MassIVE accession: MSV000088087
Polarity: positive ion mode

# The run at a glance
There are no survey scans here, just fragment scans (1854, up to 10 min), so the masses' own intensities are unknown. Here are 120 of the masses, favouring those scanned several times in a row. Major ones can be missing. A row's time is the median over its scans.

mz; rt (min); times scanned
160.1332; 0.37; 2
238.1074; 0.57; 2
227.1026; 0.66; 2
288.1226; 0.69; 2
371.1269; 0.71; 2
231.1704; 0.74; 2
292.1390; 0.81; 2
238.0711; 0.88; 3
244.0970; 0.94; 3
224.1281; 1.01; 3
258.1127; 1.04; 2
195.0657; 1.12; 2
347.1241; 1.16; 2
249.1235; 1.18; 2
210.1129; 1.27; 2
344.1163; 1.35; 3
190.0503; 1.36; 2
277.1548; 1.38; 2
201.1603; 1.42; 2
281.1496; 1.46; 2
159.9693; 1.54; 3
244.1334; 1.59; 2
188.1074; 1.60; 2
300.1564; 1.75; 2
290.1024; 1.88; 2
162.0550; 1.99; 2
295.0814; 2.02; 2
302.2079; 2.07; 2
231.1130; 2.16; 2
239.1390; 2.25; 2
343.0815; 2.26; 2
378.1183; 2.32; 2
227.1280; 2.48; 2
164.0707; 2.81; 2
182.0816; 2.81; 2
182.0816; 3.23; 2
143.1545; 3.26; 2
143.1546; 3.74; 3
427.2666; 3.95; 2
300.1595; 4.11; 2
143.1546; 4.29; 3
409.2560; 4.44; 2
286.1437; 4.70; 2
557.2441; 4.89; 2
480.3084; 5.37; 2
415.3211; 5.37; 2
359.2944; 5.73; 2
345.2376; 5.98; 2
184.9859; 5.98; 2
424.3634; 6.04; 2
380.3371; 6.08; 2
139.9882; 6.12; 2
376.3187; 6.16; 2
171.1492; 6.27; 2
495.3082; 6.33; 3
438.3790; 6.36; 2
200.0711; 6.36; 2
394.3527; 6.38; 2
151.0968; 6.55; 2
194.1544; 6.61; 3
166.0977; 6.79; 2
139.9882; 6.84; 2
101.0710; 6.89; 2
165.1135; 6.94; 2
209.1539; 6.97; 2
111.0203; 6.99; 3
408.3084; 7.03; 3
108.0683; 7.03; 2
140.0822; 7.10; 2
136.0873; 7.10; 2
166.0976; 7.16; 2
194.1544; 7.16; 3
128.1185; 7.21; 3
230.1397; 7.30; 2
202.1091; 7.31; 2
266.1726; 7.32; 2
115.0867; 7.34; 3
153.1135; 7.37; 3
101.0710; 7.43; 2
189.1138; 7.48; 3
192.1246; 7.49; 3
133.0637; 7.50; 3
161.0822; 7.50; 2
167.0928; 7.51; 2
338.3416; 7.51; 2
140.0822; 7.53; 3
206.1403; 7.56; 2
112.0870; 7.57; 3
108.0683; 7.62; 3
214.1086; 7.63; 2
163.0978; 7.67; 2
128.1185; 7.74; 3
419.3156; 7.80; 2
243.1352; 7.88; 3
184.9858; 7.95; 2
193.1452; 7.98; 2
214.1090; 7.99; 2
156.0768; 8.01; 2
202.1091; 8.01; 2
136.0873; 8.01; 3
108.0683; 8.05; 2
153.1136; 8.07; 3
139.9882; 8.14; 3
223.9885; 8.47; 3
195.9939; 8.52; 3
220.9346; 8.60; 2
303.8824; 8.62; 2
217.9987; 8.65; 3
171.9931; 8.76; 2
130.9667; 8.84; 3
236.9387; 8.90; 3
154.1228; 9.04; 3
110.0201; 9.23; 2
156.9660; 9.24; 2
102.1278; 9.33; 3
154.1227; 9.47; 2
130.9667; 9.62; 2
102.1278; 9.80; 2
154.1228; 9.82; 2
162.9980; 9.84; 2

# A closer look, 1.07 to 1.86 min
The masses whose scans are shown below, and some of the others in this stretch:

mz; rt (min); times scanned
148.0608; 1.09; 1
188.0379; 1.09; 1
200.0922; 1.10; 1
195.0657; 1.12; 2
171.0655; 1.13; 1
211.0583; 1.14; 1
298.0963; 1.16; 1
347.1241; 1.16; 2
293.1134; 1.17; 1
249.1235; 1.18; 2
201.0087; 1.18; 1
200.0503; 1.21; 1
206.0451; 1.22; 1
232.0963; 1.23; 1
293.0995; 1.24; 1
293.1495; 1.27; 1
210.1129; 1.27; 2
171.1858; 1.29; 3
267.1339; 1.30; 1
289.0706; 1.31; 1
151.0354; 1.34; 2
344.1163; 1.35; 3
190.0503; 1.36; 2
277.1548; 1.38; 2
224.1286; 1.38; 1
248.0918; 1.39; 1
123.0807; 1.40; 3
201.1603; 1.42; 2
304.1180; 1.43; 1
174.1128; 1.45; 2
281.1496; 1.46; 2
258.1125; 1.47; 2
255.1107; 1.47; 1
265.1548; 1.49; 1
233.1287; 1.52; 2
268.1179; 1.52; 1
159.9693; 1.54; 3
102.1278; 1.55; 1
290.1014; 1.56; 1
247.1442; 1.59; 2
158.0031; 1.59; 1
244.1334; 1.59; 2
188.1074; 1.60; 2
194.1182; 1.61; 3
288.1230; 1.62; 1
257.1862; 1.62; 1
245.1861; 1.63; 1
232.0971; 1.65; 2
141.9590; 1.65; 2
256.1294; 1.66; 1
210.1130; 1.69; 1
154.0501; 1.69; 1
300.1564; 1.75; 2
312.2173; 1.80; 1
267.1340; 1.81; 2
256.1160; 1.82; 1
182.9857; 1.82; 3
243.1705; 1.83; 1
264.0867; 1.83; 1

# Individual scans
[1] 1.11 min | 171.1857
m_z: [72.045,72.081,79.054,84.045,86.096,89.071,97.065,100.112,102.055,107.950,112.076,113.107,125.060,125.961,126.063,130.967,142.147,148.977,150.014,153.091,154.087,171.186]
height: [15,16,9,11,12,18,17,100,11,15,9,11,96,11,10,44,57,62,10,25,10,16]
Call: Ion C10H23N2+, likely [M+H]+ of C10H22N2; structure open. Some main peaks are unassigned, so the spectrum may be mixed.

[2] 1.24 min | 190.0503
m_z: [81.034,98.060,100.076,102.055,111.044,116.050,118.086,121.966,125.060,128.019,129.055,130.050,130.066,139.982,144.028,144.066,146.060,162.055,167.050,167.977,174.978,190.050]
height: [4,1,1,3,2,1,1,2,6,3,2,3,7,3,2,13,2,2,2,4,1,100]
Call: Tentative composition C10H8NO3+. This spectrum alone may not be enough to confirm it.

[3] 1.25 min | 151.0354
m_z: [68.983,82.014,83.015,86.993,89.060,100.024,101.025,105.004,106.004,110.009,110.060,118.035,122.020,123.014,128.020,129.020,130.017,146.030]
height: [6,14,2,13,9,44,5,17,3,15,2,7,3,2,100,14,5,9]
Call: Likely magnesium adduct ion: MgC5H7N2O2+.

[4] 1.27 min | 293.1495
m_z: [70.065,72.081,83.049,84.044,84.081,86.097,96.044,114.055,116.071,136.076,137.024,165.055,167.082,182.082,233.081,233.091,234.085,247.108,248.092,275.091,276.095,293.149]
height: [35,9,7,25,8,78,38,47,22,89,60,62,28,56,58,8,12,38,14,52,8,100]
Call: Tentative composition C15H21N2O4+. A better scan would help confirm this.
Peaks: m/z 293.149 C15H21N2O4+ precursor; m/z 248.092 C13H14NO4+ loss of C2H7N; m/z 247.108 C13H15N2O3+ loss of C2H6O; m/z 233.081 C13H13O4+ loss of C2H8N2; m/z 182.082 C9H12NO3+; m/z 167.082 C8H11N2O2+; m/z 165.055 C9H9O3+; m/z 137.024 C7H5O3+; m/z 136.076 C8H10NO+; m/z 116.071 C5H10NO2+; m/z 114.055 C5H8NO2+; m/z 96.044 C5H6NO+; m/z 86.097 C5H12N+; m/z 84.081 C5H10N+; m/z 84.044 C4H6NO+; m/z 83.049 C5H7O+; m/z 72.081 C4H10N+; m/z 70.065 C4H8N+

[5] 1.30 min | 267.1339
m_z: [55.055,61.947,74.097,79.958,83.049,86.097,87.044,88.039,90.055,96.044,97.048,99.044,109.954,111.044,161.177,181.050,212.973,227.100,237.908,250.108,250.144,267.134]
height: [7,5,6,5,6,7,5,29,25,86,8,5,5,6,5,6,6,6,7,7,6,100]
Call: Composition C13H19N2O4+; not identified further.
Peaks: m/z 267.134 C13H19N2O4+ precursor; m/z 250.108 C13H16NO4+ loss of NH3; m/z 181.050 C9H9O4+ loss of C4H10N2; m/z 111.044 C6H7O2+; m/z 99.044 C5H7O2+; m/z 96.044 C5H6NO+; m/z 90.055 C3H8NO2+; m/z 88.039 C3H6NO2+; m/z 87.044 C4H7O2+; m/z 86.097 C5H12N+; m/z 83.049 C5H7O+; m/z 74.097 C4H12N+; m/z 55.055 C4H7+

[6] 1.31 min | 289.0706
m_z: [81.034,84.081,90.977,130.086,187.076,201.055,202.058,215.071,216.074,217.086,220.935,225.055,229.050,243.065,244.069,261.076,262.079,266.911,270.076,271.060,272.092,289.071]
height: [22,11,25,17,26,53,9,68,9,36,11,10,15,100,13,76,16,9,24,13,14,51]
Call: Formula C15H12O6 ([M+H]+), rings plus double bonds: 10. No structure assigned.
Peaks: m/z 289.071 C15H13O6+ precursor; m/z 271.060 C15H11O5+ loss of H2O; m/z 261.076 C14H13O5+ loss of CO; m/z 243.065 C14H11O4+ loss of CH2O2; m/z 229.050 C13H9O4+ loss of C2H4O2; m/z 225.055 C14H9O3+ loss of CH2O2 + H2O; m/z 217.086 C13H13O3+ loss of C2O3; m/z 215.071 C13H11O3+ loss of C2H2O3; m/z 201.055 C12H9O3+ loss of C3H4O3; m/z 187.076 C12H11O2+; m/z 81.034 C5H5O+

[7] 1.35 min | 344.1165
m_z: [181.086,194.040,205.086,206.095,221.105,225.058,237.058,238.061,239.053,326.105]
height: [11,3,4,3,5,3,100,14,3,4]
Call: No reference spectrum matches. Candidate ion formulas, none certain: C15H22NO6S+ 0.54. The first would be C15H21NO6S as [M+H]+. Assuming C15H22NO6S+: peaks explained: 326.105 C15H20NO5S+, 237.058 C12H13O3S+, 205.086 C12H13O3+, 181.086 C10H13O3+.

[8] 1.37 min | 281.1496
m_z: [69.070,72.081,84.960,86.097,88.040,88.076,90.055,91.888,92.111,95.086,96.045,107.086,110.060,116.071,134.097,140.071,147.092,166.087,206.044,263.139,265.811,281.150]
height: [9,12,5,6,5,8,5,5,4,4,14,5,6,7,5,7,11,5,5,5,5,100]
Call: Ion C14H21N2O4+, likely [M+H]+ of C14H20N2O4; structure open.
Peaks: m/z 281.150 C14H21N2O4+ precursor; m/z 263.139 C14H19N2O3+ loss of H2O; m/z 166.087 C9H12NO2+; m/z 147.092 C9H11N2+; m/z 140.071 C7H10NO2+; m/z 134.097 C9H12N+; m/z 116.071 C5H10NO2+; m/z 110.060 C6H8NO+; m/z 107.086 C8H11+; m/z 96.045 C5H6NO+; m/z 95.086 C7H11+; m/z 90.055 C3H8NO2+; m/z 88.076 C4H10NO+; m/z 88.040 C3H6NO2+; m/z 86.097 C5H12N+; m/z 72.081 C4H10N+; m/z 69.070 C5H9+

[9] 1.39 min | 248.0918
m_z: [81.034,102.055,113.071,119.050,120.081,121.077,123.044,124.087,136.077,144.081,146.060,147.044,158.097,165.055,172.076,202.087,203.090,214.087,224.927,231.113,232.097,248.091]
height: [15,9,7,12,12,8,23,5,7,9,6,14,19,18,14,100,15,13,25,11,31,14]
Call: Ion C13H14NO4+, likely [M+H]+ of C13H13NO4; structure open.
Peaks: m/z 248.091 C13H14NO4+ precursor; m/z 202.087 C12H12NO2+ loss of CH2O2; m/z 172.076 C11H10NO+ loss of C2H4O3; m/z 165.055 C9H9O3+ loss of C4H5NO; m/z 158.097 C11H12N+ loss of C2H2O4; m/z 147.044 C9H7O2+; m/z 146.060 C9H8NO+; m/z 144.081 C10H10N+; m/z 136.077 C8H10NO+; m/z 123.044 C7H7O2+; m/z 120.081 C8H10N+; m/z 119.050 C8H7O+; m/z 102.055 C4H8NO2+; m/z 81.034 C5H5O+
Possible structures for C13H13NO4 [M+H]+ (probability): 2-(but-2-ynoylamino)-3-(4-hydroxyphenyl)propanoic acid, CC#CC(=O)NC(Cc1ccc(O)cc1)C(=O)O: 38%; other: 62%

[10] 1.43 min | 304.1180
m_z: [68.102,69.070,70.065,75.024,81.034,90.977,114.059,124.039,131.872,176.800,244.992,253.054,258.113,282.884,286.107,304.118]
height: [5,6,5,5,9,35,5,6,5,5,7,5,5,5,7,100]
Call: Tentative composition C16H18NO5+. Another ion of the same compound would help confirm this.

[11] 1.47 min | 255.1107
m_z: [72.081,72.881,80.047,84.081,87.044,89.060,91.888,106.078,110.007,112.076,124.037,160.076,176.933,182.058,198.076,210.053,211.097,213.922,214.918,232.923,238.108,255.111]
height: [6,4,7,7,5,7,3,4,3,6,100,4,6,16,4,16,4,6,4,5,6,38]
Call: Ion C13H16N2NaO2+, likely [M+Na]+ of C13H16N2O2; structure open.
Peaks: m/z 255.111 C13H16N2NaO2+ precursor; m/z 210.053 C11H9NNaO2+ loss of C2H7N; m/z 182.058 C10H9NNaO+ loss of C3H7NO; m/z 160.076 C10H10NO+ loss of C3H6NNaO; m/z 124.037 C4H7NNaO2+; m/z 112.076 C6H10NO+; m/z 87.044 C4H7O2+; m/z 84.081 C5H10N+; m/z 80.047 C3H7NNa+; m/z 72.081 C4H10N+
Possible structures for C13H16N2O2 [M+Na]+ (probability): 2-(dimethylamino)-3-(1H-indol-3-yl)propanoic acid, CN(C)C(Cc1c[nH]c2ccccc12)C(=O)O: 44%; 2-(ethylamino)-3-(1H-indol-3-yl)propanoic acid, CCNC(Cc1c[nH]c2ccccc12)C(=O)O: 7%; other: 49%

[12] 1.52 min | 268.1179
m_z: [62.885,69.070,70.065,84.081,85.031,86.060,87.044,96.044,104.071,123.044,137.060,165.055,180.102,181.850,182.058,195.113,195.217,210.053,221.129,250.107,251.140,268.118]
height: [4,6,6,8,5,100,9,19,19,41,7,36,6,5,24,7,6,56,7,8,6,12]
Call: Ion C13H18NO5+, likely [M+H]+ of C13H17NO5; structure open.
Peaks: m/z 268.118 C13H18NO5+ precursor; m/z 250.107 C13H16NO4+ loss of H2O; m/z 210.053 C10H10O5+•; m/z 182.058 C9H10O4+•; m/z 180.102 C10H14NO2+ loss of C3H4O3; m/z 165.055 C9H9O3+; m/z 137.060 C8H9O2+; m/z 123.044 C7H7O2+; m/z 104.071 C4H10NO2+; m/z 96.044 C5H6NO+; m/z 87.044 C4H7O2+; m/z 86.060 C4H8NO+; m/z 84.081 C5H10N+; m/z 70.065 C4H8N+; m/z 69.070 C5H9+
Possible structures for C13H17NO5 [M+H]+ (probability): O=C(O)CCCNC(=O)CCc1ccc(O)c(O)c1 (in silico): 22%; other: 78%

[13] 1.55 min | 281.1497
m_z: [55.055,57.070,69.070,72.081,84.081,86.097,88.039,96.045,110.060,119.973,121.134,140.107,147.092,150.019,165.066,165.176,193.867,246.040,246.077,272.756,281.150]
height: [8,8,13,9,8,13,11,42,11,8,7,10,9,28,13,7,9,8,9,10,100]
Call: Tentative composition C14H21N2O4+. A better scan would help confirm this.
Peaks: m/z 281.150 C14H21N2O4+ precursor; m/z 165.066 C8H9N2O2+; m/z 150.019 C7H4NO3+; m/z 147.092 C9H11N2+; m/z 140.107 C8H14NO+; m/z 110.060 C6H8NO+; m/z 96.045 C5H6NO+; m/z 88.039 C3H6NO2+; m/z 86.097 C5H12N+; m/z 84.081 C5H10N+; m/z 72.081 C4H10N+; m/z 69.070 C5H9+; m/z 57.070 C4H9+; m/z 55.055 C4H7+

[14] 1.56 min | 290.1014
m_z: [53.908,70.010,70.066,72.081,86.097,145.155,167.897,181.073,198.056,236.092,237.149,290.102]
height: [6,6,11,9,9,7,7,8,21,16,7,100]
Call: Ion C15H16NO5+, likely [M+H]+ of C15H15NO5; structure open. A better scan would help confirm this.
Peaks: m/z 290.102 C15H16NO5+ precursor; m/z 236.092 C12H14NO4+ loss of C3H2O; m/z 198.056 C12H8NO2+ loss of C3H8O3; m/z 181.073 C9H11NO3+•; m/z 72.081 C4H10N+; m/z 70.066 C4H8N+

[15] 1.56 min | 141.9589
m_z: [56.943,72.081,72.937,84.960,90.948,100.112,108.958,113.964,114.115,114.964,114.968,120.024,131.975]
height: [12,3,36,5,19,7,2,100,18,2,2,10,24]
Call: Likely inorganic or metal-containing ion.

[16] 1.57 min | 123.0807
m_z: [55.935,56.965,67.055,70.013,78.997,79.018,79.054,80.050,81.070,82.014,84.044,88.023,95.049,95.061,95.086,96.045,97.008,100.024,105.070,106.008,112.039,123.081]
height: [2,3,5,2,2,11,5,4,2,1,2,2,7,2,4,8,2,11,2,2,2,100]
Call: Ion C8H11O+, likely [M+H]+ of C8H10O; structure open.

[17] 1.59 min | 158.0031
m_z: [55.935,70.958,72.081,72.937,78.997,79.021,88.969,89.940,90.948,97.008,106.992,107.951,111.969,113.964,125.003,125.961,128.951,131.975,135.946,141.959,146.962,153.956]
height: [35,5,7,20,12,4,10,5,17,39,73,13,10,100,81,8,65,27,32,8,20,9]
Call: Likely inorganic or metal-containing ion. A better scan would help confirm this.

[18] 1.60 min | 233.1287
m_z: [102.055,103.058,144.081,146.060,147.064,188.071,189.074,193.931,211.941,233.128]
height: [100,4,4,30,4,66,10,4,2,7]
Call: Comes out with scan 11, and the two masses fit one molecule, C13H16N2O2, as [M+Na]+ there and [M+H]+ here. Likely 2-(dimethylamino)-3-(1H-indol-3-yl)propanoic acid, CN(C)C(Cc1c[nH]c2ccccc12)C(=O)O (C13H16N2O2, [M+H]+). Class: Indoles and derivatives.
Peaks: m/z 233.128 C13H17N2O2+ precursor; m/z 188.071 C11H10NO2+ loss of C2H7N; m/z 146.060 C9H8NO+ loss of C4H9NO; m/z 102.055 C4H8NO2+ from *C(C(=O)O)N(C)C
Possible structures for C13H16N2O2 [M+H]+ (probability): 2-(dimethylamino)-3-(1H-indol-3-yl)propanoic acid, CN(C)C(Cc1c[nH]c2ccccc12)C(=O)O: 71%; other: 29%

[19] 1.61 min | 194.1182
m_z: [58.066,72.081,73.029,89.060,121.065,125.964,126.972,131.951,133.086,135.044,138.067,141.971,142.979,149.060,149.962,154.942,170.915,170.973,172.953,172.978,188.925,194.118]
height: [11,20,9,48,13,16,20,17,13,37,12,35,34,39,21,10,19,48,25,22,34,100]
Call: Tentative composition C11H16NO2+. A better scan would help confirm this.

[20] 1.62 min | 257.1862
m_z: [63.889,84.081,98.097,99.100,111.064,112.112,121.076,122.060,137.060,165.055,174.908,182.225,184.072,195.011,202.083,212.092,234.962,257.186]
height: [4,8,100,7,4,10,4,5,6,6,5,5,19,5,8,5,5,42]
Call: Ion C13H25N2O3+, likely [M+H]+ of C13H24N2O3; structure open. Class: Carboxylic acids and derivatives. A better scan would help confirm this.
Peaks: m/z 257.186 C13H25N2O3+ precursor; m/z 137.060 C8H9O2+; m/z 122.060 C7H8NO+; m/z 121.076 C7H9N2+; m/z 112.112 C7H14N+; m/z 98.097 C6H12N+; m/z 84.081 C5H10N+
Possible structures for C13H24N2O3 [M+H]+ (probability): 6-amino-2-(cyclohexanecarbonylamino)hexanoic acid, NCCCCC(NC(=O)C1CCCCC1)C(=O)O: 36%; CCCCC=CC(=O)NC(CCCCN)C(=O)O (in silico): 6%; other: 58%

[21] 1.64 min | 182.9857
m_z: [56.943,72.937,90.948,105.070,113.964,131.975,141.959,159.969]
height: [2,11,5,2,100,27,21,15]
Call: Likely inorganic or metal-containing ion.

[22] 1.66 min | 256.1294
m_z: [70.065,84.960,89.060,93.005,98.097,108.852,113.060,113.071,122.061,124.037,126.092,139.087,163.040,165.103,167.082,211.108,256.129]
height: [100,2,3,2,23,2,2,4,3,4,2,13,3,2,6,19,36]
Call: Composition C11H18N3O4+; not identified further.
Peaks: m/z 256.129 C11H18N3O4+ precursor; m/z 211.108 C10H15N2O3+ loss of CH3NO; m/z 167.082 C8H11N2O2+ loss of C3H7NO2; m/z 139.087 C7H11N2O+; m/z 98.097 C6H12N+; m/z 70.065 C4H8N+

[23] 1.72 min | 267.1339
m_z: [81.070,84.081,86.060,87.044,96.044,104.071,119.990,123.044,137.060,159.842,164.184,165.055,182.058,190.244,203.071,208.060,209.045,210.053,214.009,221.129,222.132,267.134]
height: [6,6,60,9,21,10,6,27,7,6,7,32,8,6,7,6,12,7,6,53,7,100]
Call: Ion C13H19N2O4+, likely [M+H]+ of C13H18N2O4; structure open.
Peaks: m/z 267.134 C13H19N2O4+ precursor; m/z 221.129 C12H17N2O2+ loss of CH2O2; m/z 208.060 C10H10NO4+ loss of C3H9N; m/z 203.071 C12H11O3+; m/z 182.058 C9H10O4+•; m/z 165.055 C9H9O3+; m/z 137.060 C8H9O2+; m/z 123.044 C7H7O2+; m/z 104.071 C4H10NO2+; m/z 96.044 C5H6NO+; m/z 87.044 C4H7O2+; m/z 86.060 C4H8NO+; m/z 84.081 C5H10N+; m/z 81.070 C6H9+
Possible structures for C13H18N2O4 [M+H]+ (probability): 2-(4-aminobutanoylamino)-3-(4-hydroxyphenyl)propanoic acid, NCCCC(=O)NC(Cc1ccc(O)cc1)C(=O)O: 48%; CC(CC(N)=O)NC(Cc1ccc(O)cc1)C(=O)O: 9%; CNCCC(=O)NC(Cc1ccc(O)cc1)C(=O)O: 3%; other: 40%

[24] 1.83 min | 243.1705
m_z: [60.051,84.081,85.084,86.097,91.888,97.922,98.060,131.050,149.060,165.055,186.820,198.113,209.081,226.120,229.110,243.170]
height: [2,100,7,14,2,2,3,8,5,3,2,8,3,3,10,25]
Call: Tentative composition C12H23N2O3+. Another ion of the same compound would help confirm this.
Peaks: m/z 243.170 C12H23N2O3+ precursor; m/z 198.113 C10H16NO3+ loss of C2H7N; m/z 131.050 C9H7O+; m/z 86.097 C5H12N+; m/z 84.081 C5H10N+

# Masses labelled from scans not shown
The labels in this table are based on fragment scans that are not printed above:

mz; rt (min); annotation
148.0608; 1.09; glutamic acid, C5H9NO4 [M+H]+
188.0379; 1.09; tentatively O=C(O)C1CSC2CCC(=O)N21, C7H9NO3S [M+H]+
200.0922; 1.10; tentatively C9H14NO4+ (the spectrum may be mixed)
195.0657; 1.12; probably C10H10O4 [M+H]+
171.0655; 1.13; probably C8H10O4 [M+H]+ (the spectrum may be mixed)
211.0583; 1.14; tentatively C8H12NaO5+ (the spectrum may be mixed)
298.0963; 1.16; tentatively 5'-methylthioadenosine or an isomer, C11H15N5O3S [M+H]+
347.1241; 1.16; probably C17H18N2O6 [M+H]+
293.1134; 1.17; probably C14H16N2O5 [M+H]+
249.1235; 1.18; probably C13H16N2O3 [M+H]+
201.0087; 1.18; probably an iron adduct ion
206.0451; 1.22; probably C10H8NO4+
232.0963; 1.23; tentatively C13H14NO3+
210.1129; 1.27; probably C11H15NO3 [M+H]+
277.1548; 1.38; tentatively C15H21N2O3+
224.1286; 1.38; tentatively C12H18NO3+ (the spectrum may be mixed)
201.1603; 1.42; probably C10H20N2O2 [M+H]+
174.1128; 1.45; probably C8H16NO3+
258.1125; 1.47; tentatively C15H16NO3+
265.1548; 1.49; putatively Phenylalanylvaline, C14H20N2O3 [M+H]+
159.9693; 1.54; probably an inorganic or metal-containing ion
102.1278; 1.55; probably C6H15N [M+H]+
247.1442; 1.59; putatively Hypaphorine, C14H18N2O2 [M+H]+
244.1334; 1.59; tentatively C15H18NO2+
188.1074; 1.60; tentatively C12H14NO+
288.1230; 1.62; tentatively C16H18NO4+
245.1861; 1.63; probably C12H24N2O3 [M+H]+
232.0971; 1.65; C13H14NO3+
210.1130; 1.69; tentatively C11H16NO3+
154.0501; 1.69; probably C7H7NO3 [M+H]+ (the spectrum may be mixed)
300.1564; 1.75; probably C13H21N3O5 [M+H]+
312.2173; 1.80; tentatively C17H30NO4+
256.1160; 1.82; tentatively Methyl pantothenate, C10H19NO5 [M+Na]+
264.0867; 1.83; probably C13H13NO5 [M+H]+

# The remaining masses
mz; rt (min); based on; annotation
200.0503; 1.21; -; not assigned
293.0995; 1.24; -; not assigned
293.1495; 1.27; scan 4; tentatively C15H21N2O4+
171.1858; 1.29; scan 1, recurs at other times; probably C10H22N2 [M+H]+ (the spectrum may be mixed) (perhaps background, or a peak's tail)
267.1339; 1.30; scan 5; C13H19N2O4+
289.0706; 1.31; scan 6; probably C15H12O6 [M+H]+
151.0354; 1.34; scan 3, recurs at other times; probably a magnesium adduct ion (perhaps background, or a peak's tail)
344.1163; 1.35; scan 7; not assigned
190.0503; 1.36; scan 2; tentatively C10H8NO3+
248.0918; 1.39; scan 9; probably C13H13NO4 [M+H]+
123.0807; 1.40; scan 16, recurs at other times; probably C8H10O [M+H]+ (perhaps background, or a peak's tail)
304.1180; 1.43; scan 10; tentatively C16H18NO5+
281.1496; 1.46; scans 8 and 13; probably C14H20N2O4 [M+H]+
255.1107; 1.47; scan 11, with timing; probably [M+Na]+ of the molecule that gives 233.1287 (C13H16N2O2)
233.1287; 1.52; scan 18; likely 2-(dimethylamino)-3-(1H-indol-3-yl)propanoic acid, C13H16N2O2 [M+H]+
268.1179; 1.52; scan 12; probably C13H17NO5 [M+H]+
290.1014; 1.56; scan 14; probably C15H15NO5 [M+H]+
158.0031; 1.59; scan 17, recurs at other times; probably an inorganic or metal-containing ion (perhaps background, or a peak's tail)
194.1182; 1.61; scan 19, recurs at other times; tentatively C11H16NO2+ (perhaps background, or a peak's tail)
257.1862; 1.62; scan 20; probably C13H24N2O3 [M+H]+
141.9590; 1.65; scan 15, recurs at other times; probably an inorganic or metal-containing ion (perhaps background, or a peak's tail)
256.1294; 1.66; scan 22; C11H18N3O4+
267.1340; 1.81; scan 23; probably C13H18N2O4 [M+H]+
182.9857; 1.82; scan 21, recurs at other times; probably an inorganic or metal-containing ion (perhaps background, or a peak's tail)
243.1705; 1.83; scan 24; tentatively C12H23N2O3+

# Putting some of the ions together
- At 1.52 min, 2 masses probably come from one molecule, likely 2-(dimethylamino)-3-(1H-indol-3-yl)propanoic acid (C13H16N2O2): 233.1287 [M+H]+ and 255.1107 [M+Na]+.